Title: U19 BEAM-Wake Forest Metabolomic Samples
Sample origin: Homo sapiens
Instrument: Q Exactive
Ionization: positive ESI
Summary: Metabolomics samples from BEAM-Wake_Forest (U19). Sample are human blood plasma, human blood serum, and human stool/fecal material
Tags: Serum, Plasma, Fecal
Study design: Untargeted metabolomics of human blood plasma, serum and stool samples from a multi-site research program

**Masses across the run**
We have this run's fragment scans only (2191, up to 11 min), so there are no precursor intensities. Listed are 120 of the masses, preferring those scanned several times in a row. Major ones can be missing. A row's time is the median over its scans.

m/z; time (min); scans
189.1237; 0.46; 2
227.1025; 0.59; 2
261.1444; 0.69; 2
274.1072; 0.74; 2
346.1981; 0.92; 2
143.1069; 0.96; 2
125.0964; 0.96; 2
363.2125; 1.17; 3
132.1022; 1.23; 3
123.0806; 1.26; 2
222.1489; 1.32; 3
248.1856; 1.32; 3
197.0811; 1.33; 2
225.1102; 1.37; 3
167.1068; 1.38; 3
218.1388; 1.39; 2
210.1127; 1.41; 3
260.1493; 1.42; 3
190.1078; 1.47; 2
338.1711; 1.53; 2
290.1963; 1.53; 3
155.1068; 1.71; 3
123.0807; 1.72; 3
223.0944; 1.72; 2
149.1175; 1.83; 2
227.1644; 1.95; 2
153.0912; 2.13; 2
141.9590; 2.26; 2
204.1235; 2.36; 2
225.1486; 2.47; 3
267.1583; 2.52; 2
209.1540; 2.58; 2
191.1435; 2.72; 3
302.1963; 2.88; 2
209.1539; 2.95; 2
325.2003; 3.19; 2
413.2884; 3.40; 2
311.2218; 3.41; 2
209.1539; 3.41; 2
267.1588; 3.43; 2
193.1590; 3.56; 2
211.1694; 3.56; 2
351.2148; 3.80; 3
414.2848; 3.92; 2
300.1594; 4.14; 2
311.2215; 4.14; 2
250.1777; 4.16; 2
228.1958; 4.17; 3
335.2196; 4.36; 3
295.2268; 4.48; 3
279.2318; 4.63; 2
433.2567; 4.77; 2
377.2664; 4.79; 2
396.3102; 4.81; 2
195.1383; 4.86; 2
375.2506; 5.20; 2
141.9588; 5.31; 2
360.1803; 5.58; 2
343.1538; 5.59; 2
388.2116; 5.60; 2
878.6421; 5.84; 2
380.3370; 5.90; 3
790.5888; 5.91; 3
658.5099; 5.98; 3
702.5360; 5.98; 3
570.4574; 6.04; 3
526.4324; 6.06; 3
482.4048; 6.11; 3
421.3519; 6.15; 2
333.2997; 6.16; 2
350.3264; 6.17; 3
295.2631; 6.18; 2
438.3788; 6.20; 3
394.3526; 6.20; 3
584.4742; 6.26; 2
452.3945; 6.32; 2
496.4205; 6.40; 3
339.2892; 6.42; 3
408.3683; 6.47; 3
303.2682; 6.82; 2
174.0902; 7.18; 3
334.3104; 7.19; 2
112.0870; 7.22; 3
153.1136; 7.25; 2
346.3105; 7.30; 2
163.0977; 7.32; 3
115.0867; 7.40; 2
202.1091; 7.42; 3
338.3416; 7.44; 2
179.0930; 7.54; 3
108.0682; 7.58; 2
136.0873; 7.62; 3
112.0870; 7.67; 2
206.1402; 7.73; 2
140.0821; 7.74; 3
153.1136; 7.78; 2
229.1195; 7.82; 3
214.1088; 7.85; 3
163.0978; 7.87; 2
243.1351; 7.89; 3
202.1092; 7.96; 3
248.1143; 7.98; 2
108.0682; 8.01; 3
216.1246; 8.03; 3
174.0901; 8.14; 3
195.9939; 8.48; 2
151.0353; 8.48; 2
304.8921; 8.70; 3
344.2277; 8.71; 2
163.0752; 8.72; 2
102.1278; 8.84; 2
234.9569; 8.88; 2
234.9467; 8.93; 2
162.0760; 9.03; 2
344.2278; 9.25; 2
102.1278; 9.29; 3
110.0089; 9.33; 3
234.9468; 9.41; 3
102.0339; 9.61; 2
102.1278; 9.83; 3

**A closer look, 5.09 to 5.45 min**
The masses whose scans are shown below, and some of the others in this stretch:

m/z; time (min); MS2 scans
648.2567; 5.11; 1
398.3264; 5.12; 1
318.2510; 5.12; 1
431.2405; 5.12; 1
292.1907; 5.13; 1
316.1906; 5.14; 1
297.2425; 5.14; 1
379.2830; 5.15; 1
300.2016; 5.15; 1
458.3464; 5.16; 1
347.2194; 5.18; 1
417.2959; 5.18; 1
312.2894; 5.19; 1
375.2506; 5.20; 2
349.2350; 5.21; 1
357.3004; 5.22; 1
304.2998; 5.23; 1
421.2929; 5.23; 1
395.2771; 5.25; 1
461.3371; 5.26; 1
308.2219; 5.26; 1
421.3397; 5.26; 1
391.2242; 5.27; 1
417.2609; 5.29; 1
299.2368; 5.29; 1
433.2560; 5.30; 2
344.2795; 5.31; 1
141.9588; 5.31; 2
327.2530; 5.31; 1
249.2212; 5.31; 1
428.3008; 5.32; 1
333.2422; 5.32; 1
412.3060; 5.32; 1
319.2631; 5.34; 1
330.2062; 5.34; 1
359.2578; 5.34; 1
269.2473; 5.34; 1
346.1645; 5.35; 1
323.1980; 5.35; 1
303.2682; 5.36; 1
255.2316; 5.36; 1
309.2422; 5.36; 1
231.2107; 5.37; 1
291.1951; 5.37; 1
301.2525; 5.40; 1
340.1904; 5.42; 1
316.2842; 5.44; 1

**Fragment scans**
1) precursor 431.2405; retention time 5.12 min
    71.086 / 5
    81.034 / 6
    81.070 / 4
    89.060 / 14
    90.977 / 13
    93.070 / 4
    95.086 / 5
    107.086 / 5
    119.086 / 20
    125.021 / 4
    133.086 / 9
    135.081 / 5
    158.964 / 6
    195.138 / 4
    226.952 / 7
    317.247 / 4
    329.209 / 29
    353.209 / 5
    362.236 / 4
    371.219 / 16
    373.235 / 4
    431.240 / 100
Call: Best ion formula, uncertain: C23H36NaO6+. Estimated probability 0.83.
Assigned peaks:
- 431.240 C23H36NaO6+ (precursor)
- 373.235 C21H34NaO4+
- 371.219 C21H32NaO4+
- 353.209 C21H30NaO3+
- 329.209 C19H30NaO3+
- 317.247 C21H33O2+
- 195.138 C12H19O2+
- 135.081 C9H11O+
- 125.021 C4H6NaO3+
- 119.086 C9H11+
- 107.086 C8H11+
- 95.086 C7H11+
- 93.070 C7H9+
- 81.070 C6H9+
- 81.034 C5H5O+
- 71.086 C5H11+

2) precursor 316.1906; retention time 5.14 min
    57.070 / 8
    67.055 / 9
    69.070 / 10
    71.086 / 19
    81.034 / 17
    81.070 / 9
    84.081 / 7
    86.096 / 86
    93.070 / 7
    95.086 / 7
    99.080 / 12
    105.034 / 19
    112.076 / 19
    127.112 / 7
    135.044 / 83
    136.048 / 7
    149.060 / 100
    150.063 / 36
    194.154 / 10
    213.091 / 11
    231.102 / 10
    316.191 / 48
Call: Likely formula C19H25NO3 ([M+H]+, ion C19H26NO3+). Estimated probability 0.99. Class: Benzodioxoles.
Chance of each structure for C19H25NO3 [M+H]+:
- piperettine, O=C(CCCCC=Cc1ccc2c(c1)OCO2)N1CCCCC1: 0.18
- not listed: 0.82
Assigned peaks:
- 316.191 C19H26NO3+ (precursor)
- 231.102 C14H15O3+
- 213.091 C14H13O2+
- 194.154 C12H20NO+
- 149.060 C9H9O2+
- 135.044 C8H7O2+
- 127.112 C8H15O+
- 112.076 C6H10NO+
- 105.034 C7H5O+
- 99.080 C6H11O+
- 95.086 C7H11+
- 93.070 C7H9+
- 86.096 C5H12N+
- 84.081 C5H10N+
- 81.070 C6H9+
- 81.034 C5H5O+
- 71.086 C5H11+
- 69.070 C5H9+
- 67.055 C5H7+
- 57.070 C4H9+

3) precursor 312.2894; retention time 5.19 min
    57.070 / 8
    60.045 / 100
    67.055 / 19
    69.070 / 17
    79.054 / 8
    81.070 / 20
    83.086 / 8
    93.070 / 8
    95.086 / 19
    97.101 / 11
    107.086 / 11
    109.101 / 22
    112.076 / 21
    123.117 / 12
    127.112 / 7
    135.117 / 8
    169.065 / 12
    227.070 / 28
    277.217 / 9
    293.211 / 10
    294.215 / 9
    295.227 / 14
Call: Ion formula C19H38NO2+; adduct and structure open. Estimated probability 0.99.
Assigned peaks:
- 135.117 C10H15+
- 127.112 C8H15O+
- 123.117 C9H15+
- 112.076 C6H10NO+
- 109.101 C8H13+
- 107.086 C8H11+
- 97.101 C7H13+
- 95.086 C7H11+
- 93.070 C7H9+
- 83.086 C6H11+
- 81.070 C6H9+
- 79.054 C6H7+
- 69.070 C5H9+
- 67.055 C5H7+
- 60.045 C2H6NO+
- 57.070 C4H9+

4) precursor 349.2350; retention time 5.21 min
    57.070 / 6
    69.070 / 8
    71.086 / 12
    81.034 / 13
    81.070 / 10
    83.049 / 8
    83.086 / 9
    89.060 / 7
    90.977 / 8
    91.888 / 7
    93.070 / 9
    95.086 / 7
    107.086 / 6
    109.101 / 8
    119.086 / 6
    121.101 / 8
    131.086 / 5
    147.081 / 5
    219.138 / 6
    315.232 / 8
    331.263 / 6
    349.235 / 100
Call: Ion formula C19H34NaO4+; adduct and structure open. This ion alone may not settle the call. Estimated probability 0.91.
Assigned peaks:
- 349.235 C19H34NaO4+ (precursor)
- 147.081 C10H11O+
- 131.086 C10H11+
- 121.101 C9H13+
- 119.086 C9H11+
- 109.101 C8H13+
- 107.086 C8H11+
- 95.086 C7H11+
- 93.070 C7H9+
- 83.086 C6H11+
- 83.049 C5H7O+
- 81.070 C6H9+
- 81.034 C5H5O+
- 71.086 C5H11+
- 69.070 C5H9+
- 57.070 C4H9+

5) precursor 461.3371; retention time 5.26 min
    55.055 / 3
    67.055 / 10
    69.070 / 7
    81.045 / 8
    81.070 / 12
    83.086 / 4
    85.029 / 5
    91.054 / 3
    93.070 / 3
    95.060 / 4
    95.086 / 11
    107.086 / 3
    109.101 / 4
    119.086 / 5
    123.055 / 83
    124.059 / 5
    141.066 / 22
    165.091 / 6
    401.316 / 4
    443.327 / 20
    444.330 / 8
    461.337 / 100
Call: Ion formula C27H45N2O4+; adduct and structure open. Estimated probability 0.98.
Assigned peaks:
- 461.337 C27H45N2O4+ (precursor)
- 443.327 C27H43N2O3+
- 401.316 C25H41N2O2+
- 165.091 C10H13O2+
- 141.066 C6H9N2O2+
- 123.055 C6H7N2O+
- 119.086 C9H11+
- 109.101 C8H13+
- 95.086 C7H11+
- 95.060 C5H7N2+
- 85.029 C4H5O2+
- 83.086 C6H11+
- 81.070 C6H9+
- 81.045 C4H5N2+
- 69.070 C5H9+
- 67.055 C5H7+

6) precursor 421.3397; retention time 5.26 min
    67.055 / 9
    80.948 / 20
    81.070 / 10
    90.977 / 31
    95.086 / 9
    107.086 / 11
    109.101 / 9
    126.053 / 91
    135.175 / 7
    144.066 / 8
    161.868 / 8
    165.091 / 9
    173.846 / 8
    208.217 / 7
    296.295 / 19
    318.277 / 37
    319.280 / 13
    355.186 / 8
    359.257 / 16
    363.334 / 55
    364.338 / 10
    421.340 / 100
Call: Tentatively pendecamaine, CCCCCCCCCCCCCCCC(=O)NCCC[N+](C)(C)CC(=O)[O-] or a related isomer (C23H46N2O3, [M+Na]+). Estimated probability 0.66.
Assigned peaks:
- 421.340 C23H46N2NaO3+ (precursor)
- 363.334 C21H44N2NaO+
- 318.277 C19H37NNaO+
- 296.295 C19H38NO+
- 165.091 C10H13O2+
- 144.066 C6H10NO3+
- 126.053 C4H9NNaO2+
- 109.101 C8H13+
- 107.086 C8H11+
- 95.086 C7H11+
- 81.070 C6H9+
- 67.055 C5H7+

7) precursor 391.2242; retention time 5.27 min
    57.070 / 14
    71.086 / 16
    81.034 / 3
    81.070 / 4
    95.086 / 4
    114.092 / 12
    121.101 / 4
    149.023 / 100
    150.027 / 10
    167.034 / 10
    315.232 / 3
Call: Fragments with one fitting formula: 114.092 C6H12NO+, 71.086 C5H11+, 57.070 C4H9+.

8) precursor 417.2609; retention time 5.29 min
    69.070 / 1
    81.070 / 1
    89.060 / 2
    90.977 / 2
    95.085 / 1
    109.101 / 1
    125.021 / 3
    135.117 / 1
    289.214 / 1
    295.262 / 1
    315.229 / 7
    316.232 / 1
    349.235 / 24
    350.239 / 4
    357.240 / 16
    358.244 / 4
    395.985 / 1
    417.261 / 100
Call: Likely formula C23H38O5 ([M+Na]+, ion C23H38NaO5+). Estimated probability 0.91.
Assigned peaks:
- 417.261 C23H38NaO5+ (precursor)
- 357.240 C21H34NaO3+
- 349.235 C19H34NaO4+
- 315.229 C19H32NaO2+
- 289.214 C17H30NaO2+
- 125.021 C4H6NaO3+
- 81.070 C6H9+
- 69.070 C5H9+

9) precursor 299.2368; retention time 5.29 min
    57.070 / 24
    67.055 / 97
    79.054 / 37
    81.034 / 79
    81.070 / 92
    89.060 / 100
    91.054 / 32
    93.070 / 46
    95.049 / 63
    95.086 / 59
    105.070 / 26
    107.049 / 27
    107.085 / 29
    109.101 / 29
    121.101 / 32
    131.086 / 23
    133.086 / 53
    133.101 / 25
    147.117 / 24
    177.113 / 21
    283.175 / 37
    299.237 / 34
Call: Ion formula C21H31O+; adduct and structure open. Estimated probability 0.99.
Assigned peaks:
- 299.237 C21H31O+ (precursor)
- 147.117 C11H15+
- 133.101 C10H13+
- 131.086 C10H11+
- 121.101 C9H13+
- 109.101 C8H13+
- 107.085 C8H11+
- 107.049 C7H7O+
- 105.070 C8H9+
- 95.086 C7H11+
- 95.049 C6H7O+
- 93.070 C7H9+
- 91.054 C7H7+
- 81.070 C6H9+
- 81.034 C5H5O+
- 79.054 C6H7+
- 67.055 C5H7+
- 57.070 C4H9+

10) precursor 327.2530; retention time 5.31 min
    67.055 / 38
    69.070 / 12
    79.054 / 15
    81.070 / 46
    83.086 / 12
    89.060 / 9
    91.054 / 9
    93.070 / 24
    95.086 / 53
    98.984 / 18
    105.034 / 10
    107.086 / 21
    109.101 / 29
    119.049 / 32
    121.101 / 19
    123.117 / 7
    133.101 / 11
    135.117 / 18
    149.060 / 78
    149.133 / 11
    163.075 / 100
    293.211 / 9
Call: Ion formula C19H35O4+; adduct and structure open. Estimated probability 1.00.
Assigned peaks:
- 293.211 C18H29O3+
- 163.075 C10H11O2+
- 149.133 C11H17+
- 149.060 C9H9O2+
- 135.117 C10H15+
- 133.101 C10H13+
- 123.117 C9H15+
- 121.101 C9H13+
- 119.049 C8H7O+
- 109.101 C8H13+
- 107.086 C8H11+
- 105.034 C7H5O+
- 95.086 C7H11+
- 93.070 C7H9+
- 91.054 C7H7+
- 83.086 C6H11+
- 81.070 C6H9+
- 79.054 C6H7+
- 69.070 C5H9+
- 67.055 C5H7+

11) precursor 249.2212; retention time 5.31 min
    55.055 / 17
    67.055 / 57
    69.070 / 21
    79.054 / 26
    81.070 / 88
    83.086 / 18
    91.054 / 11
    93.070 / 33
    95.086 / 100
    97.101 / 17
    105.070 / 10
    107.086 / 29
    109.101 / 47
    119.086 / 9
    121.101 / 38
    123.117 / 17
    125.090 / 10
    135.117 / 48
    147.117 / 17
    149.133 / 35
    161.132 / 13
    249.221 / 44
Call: Ion formula C17H29O+; adduct and structure open. Estimated probability 1.00.
Assigned peaks:
- 249.221 C17H29O+ (precursor)
- 161.132 C12H17+
- 149.133 C11H17+
- 147.117 C11H15+
- 135.117 C10H15+
- 123.117 C9H15+
- 121.101 C9H13+
- 119.086 C9H11+
- 109.101 C8H13+
- 107.086 C8H11+
- 105.070 C8H9+
- 97.101 C7H13+
- 95.086 C7H11+
- 93.070 C7H9+
- 91.054 C7H7+
- 83.086 C6H11+
- 81.070 C6H9+
- 79.054 C6H7+
- 69.070 C5H9+
- 67.055 C5H7+
- 55.055 C4H7+

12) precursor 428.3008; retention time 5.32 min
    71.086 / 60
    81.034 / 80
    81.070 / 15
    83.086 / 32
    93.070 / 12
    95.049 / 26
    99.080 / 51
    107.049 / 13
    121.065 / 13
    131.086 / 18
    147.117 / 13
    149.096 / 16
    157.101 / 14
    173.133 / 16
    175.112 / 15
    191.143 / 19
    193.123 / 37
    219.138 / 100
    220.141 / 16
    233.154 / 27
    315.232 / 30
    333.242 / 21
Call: Likely formula C23H38O6 ([M+NH4]+, ion C23H42NO6+). Estimated probability 0.98.
Assigned peaks:
- 333.242 C21H33O3+
- 315.232 C21H31O2+
- 233.154 C15H21O2+
- 219.138 C14H19O2+
- 193.123 C12H17O2+
- 191.143 C13H19O+
- 175.112 C12H15O+
- 173.133 C13H17+
- 157.101 C12H13+
- 149.096 C10H13O+
- 147.117 C11H15+
- 131.086 C10H11+
- 121.065 C8H9O+
- 107.049 C7H7O+
- 99.080 C6H11O+
- 95.049 C6H7O+
- 93.070 C7H9+
- 83.086 C6H11+
- 81.070 C6H9+
- 81.034 C5H5O+
- 71.086 C5H11+

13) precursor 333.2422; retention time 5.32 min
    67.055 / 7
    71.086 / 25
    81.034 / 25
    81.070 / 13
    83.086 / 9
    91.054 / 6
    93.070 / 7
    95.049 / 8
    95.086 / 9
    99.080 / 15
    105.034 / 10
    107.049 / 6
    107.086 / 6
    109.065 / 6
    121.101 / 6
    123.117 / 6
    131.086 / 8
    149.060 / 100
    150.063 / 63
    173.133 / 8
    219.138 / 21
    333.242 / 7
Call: Ion formula C21H33O3+; adduct and structure open. Estimated probability 0.90.
Assigned peaks:
- 333.242 C21H33O3+ (precursor)
- 219.138 C14H19O2+
- 173.133 C13H17+
- 149.060 C9H9O2+
- 131.086 C10H11+
- 123.117 C9H15+
- 121.101 C9H13+
- 109.065 C7H9O+
- 107.086 C8H11+
- 107.049 C7H7O+
- 105.034 C7H5O+
- 99.080 C6H11O+
- 95.086 C7H11+
- 95.049 C6H7O+
- 93.070 C7H9+
- 91.054 C7H7+
- 83.086 C6H11+
- 81.070 C6H9+
- 81.034 C5H5O+
- 71.086 C5H11+
- 67.055 C5H7+

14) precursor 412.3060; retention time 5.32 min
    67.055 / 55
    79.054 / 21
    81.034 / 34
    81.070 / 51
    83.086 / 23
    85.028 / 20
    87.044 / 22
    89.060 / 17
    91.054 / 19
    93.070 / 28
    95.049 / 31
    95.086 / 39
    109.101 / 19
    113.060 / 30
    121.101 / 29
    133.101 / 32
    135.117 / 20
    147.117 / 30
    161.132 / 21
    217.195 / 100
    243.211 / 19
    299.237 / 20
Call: Comes out with scan 8, and the two masses fit one molecule, C23H38O5, as [M+Na]+ there and [M+NH4]+ here. So this ion is probably C23H42NO5+.
Assigned peaks:
- 299.237 C21H31O+
- 217.195 C16H25+
- 161.132 C12H17+
- 147.117 C11H15+
- 135.117 C10H15+
- 133.101 C10H13+
- 121.101 C9H13+
- 113.060 C6H9O2+
- 109.101 C8H13+
- 95.086 C7H11+
- 95.049 C6H7O+
- 93.070 C7H9+
- 91.054 C7H7+
- 87.044 C4H7O2+
- 85.028 C4H5O2+
- 83.086 C6H11+
- 81.070 C6H9+
- 81.034 C5H5O+
- 79.054 C6H7+
- 67.055 C5H7+

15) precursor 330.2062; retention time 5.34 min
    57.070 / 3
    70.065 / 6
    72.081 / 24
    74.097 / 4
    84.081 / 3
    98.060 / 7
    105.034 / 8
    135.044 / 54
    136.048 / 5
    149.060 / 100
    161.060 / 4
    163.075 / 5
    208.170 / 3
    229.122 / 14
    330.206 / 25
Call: Likely formula C20H27NO3 ([M+H]+, ion C20H28NO3+). Estimated probability 0.97. Class: Benzodioxoles.
Chance of each structure for C20H27NO3 [M+H]+:
- Piperamide-C9:1, O=C(CCCCCCC=Cc1ccc2c(c1)OCO2)N1CCCC1: 0.30
- CC(C)CNC(=O)C=CCCCC=CCc1ccc2c(c1)OCO2: 0.05
- not listed: 0.65
Assigned peaks:
- 330.206 C20H28NO3+ (precursor)
- 229.122 C15H17O2+
- 163.075 C10H11O2+
- 161.060 C10H9O2+
- 149.060 C9H9O2+
- 135.044 C8H7O2+
- 105.034 C7H5O+
- 98.060 C5H8NO+
- 72.081 C4H10N+
- 70.065 C4H8N+

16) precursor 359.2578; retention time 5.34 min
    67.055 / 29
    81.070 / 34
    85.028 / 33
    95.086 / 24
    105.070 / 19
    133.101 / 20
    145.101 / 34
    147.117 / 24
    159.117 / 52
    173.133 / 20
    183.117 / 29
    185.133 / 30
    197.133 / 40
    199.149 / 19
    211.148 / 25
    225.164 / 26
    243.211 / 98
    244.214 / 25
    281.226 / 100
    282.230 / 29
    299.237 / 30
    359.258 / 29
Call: Ion formula C23H35O3+; adduct and structure open. Estimated probability 1.00.
Assigned peaks:
- 359.258 C23H35O3+ (precursor)
- 299.237 C21H31O+
- 281.226 C21H29+
- 243.211 C18H27+
- 225.164 C17H21+
- 211.148 C16H19+
- 199.149 C15H19+
- 197.133 C15H17+
- 185.133 C14H17+
- 183.117 C14H15+
- 173.133 C13H17+
- 159.117 C12H15+
- 147.117 C11H15+
- 145.101 C11H13+
- 133.101 C10H13+
- 105.070 C8H9+
- 95.086 C7H11+
- 85.028 C4H5O2+
- 81.070 C6H9+
- 67.055 C5H7+

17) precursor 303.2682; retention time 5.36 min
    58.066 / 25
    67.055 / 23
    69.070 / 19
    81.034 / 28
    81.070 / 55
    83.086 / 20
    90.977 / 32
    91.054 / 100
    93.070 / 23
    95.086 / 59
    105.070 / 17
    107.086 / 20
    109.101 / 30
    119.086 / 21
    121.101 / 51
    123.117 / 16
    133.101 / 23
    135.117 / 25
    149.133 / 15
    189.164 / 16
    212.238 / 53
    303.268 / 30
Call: Ion formula C21H35O+; adduct and structure open. Estimated probability 0.99.
Assigned peaks:
- 303.268 C21H35O+ (precursor)
- 189.164 C14H21+
- 149.133 C11H17+
- 135.117 C10H15+
- 133.101 C10H13+
- 123.117 C9H15+
- 121.101 C9H13+
- 119.086 C9H11+
- 109.101 C8H13+
- 107.086 C8H11+
- 105.070 C8H9+
- 95.086 C7H11+
- 93.070 C7H9+
- 91.054 C7H7+
- 83.086 C6H11+
- 81.070 C6H9+
- 81.034 C5H5O+
- 69.070 C5H9+
- 67.055 C5H7+

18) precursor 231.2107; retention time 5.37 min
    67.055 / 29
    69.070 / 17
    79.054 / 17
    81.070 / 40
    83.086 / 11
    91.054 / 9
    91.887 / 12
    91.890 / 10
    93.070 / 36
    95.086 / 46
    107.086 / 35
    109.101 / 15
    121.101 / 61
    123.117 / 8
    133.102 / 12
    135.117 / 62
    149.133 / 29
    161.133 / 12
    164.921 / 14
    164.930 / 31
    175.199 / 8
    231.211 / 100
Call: Fragments with one fitting formula: 161.133 C12H17+, 149.133 C11H17+, 135.117 C10H15+, 133.102 C10H13+, 123.117 C9H15+, 121.101 C9H13+, 109.101 C8H13+, 107.086 C8H11+, 95.086 C7H11+, 93.070 C7H9+, 91.054 C7H7+, 83.086 C6H11+, 81.070 C6H9+, 79.054 C6H7+, 69.070 C5H9+, 67.055 C5H7+.

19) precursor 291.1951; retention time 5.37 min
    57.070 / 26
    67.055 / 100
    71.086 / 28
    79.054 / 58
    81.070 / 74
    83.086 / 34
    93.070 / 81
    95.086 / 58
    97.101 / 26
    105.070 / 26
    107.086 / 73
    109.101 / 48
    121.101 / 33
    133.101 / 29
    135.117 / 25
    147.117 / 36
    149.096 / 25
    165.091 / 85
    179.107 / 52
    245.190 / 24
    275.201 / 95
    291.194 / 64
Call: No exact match. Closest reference: FA 18:3;O ([M+H-H2O]+ 277.2162), shifted by +13.9793 (+O -H2). That gives C18H27O3+. The formula is firmer than the structure.
Assigned peaks:
- 291.194 C18H27O3+ (precursor)
- 245.190 C17H25O+
- 179.107 C11H15O2+
- 165.091 C10H13O2+
- 149.096 C10H13O+
- 147.117 C11H15+
- 135.117 C10H15+
- 133.101 C10H13+
- 121.101 C9H13+
- 109.101 C8H13+
- 107.086 C8H11+
- 105.070 C8H9+
- 97.101 C7H13+
- 95.086 C7H11+
- 93.070 C7H9+
- 83.086 C6H11+
- 81.070 C6H9+
- 79.054 C6H7+
- 71.086 C5H11+
- 67.055 C5H7+
- 57.070 C4H9+

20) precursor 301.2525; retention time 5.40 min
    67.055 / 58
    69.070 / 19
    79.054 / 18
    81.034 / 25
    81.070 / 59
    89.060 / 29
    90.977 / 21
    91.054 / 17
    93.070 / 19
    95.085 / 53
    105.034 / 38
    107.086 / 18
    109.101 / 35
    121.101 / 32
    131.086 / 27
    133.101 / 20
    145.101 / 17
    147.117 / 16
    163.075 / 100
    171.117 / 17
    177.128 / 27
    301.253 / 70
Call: Ion formula C21H33O+; adduct and structure open. Estimated probability 0.99.
Assigned peaks:
- 301.253 C21H33O+ (precursor)
- 177.128 C12H17O+
- 171.117 C13H15+
- 147.117 C11H15+
- 145.101 C11H13+
- 133.101 C10H13+
- 131.086 C10H11+
- 121.101 C9H13+
- 109.101 C8H13+
- 107.086 C8H11+
- 105.034 C7H5O+
- 95.085 C7H11+
- 93.070 C7H9+
- 91.054 C7H7+
- 81.070 C6H9+
- 81.034 C5H5O+
- 79.054 C6H7+
- 69.070 C5H9+
- 67.055 C5H7+

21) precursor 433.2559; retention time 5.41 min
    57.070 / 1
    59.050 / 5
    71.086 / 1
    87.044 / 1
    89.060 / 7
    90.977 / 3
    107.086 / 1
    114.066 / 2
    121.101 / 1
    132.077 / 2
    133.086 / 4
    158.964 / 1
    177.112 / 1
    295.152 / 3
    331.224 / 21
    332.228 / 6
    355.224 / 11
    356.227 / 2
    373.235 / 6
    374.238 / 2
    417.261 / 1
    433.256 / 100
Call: Comes out with scan 12, and together they fit one molecule, C23H38O6, as [M+NH4]+ there and [M+Na]+ here. That would make the ion C23H38NaO6+.
Assigned peaks:
- 433.256 C23H38NaO6+ (precursor)
- 373.235 C21H34NaO4+
- 355.224 C21H32NaO3+
- 331.224 C19H32NaO3+
- 295.152 C14H24NaO5+
- 121.101 C9H13+
- 107.086 C8H11+
- 87.044 C4H7O2+
- 71.086 C5H11+
- 59.050 C3H7O+
- 57.070 C4H9+

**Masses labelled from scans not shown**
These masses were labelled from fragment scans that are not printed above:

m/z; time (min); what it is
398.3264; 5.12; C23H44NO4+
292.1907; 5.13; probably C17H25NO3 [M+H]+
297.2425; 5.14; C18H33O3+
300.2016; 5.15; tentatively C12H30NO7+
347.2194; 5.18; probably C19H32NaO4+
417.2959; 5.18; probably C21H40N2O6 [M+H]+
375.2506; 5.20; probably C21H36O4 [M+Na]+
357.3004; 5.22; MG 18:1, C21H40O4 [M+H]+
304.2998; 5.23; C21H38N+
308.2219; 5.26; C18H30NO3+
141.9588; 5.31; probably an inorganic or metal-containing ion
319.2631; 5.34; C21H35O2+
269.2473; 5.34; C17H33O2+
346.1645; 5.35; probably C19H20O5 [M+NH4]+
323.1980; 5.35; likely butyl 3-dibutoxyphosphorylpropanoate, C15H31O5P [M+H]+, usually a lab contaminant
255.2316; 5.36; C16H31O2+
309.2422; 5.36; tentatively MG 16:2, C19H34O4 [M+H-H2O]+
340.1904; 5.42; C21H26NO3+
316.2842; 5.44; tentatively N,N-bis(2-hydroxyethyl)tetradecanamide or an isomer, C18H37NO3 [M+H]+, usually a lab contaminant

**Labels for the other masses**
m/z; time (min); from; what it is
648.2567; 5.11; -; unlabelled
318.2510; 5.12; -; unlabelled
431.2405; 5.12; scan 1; tentatively C23H36NaO6+
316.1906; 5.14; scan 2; probably C19H25NO3 [M+H]+
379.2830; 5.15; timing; probably [M+Na]+ of the molecule that gives 357.3004 (MG 18:1)
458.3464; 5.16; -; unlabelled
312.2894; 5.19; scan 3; C19H38NO2+
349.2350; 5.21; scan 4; probably C19H34NaO4+
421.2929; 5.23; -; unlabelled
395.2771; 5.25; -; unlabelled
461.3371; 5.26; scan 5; C27H45N2O4+
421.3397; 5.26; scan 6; tentatively pendecamaine or an isomer, C23H46N2O3 [M+Na]+, usually a lab contaminant
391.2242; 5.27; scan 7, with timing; probably [M+K]+ of the molecule that gives 375.2506 (C21H36O4)
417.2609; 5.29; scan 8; probably C23H38O5 [M+Na]+
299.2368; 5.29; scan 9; C21H31O+
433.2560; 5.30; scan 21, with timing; probably [M+Na]+ of the molecule that gives 428.3008 (C23H38O6)
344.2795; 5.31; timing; probably [M+NH4]+ of the molecule that gives 309.2422 (tentatively MG 16:2)
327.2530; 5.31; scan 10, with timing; probably [M+H]+ of the molecule that gives 309.2422 (tentatively MG 16:2)
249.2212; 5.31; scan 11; C17H29O+
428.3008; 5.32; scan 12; probably C23H38O6 [M+NH4]+
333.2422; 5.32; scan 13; C21H33O3+
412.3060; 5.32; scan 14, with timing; probably [M+NH4]+ of the molecule that gives 417.2609 (C23H38O5)
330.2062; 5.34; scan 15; probably C20H27NO3 [M+H]+
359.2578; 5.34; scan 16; C23H35O3+
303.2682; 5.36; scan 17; C21H35O+
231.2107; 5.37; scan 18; unlabelled
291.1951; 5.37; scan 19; C18H27O3+
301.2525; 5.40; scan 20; C21H33O+

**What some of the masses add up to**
- At 5.20 min, 2 masses probably come from one molecule, C21H36O4: 375.2506 [M+Na]+ and 391.2242 [M+K]+.
- At 5.22 min, 2 masses probably come from one molecule, MG 18:1 (C21H40O4): 357.3004 [M+H]+ and 379.2830 [M+Na]+.
- At 5.29 min, 2 masses probably come from one molecule, C23H38O5: 417.2609 [M+Na]+ and 412.3060 [M+NH4]+.
- At 5.32 min, 2 masses probably come from one molecule, C23H38O6: 428.3008 [M+NH4]+ and 433.2560 [M+Na]+.
- At 5.36 min, 3 masses probably come from one molecule, tentatively MG 16:2 (C19H34O4): 309.2422 [M+H-H2O]+, 327.2530 [M+H]+ and 344.2795 [M+NH4]+.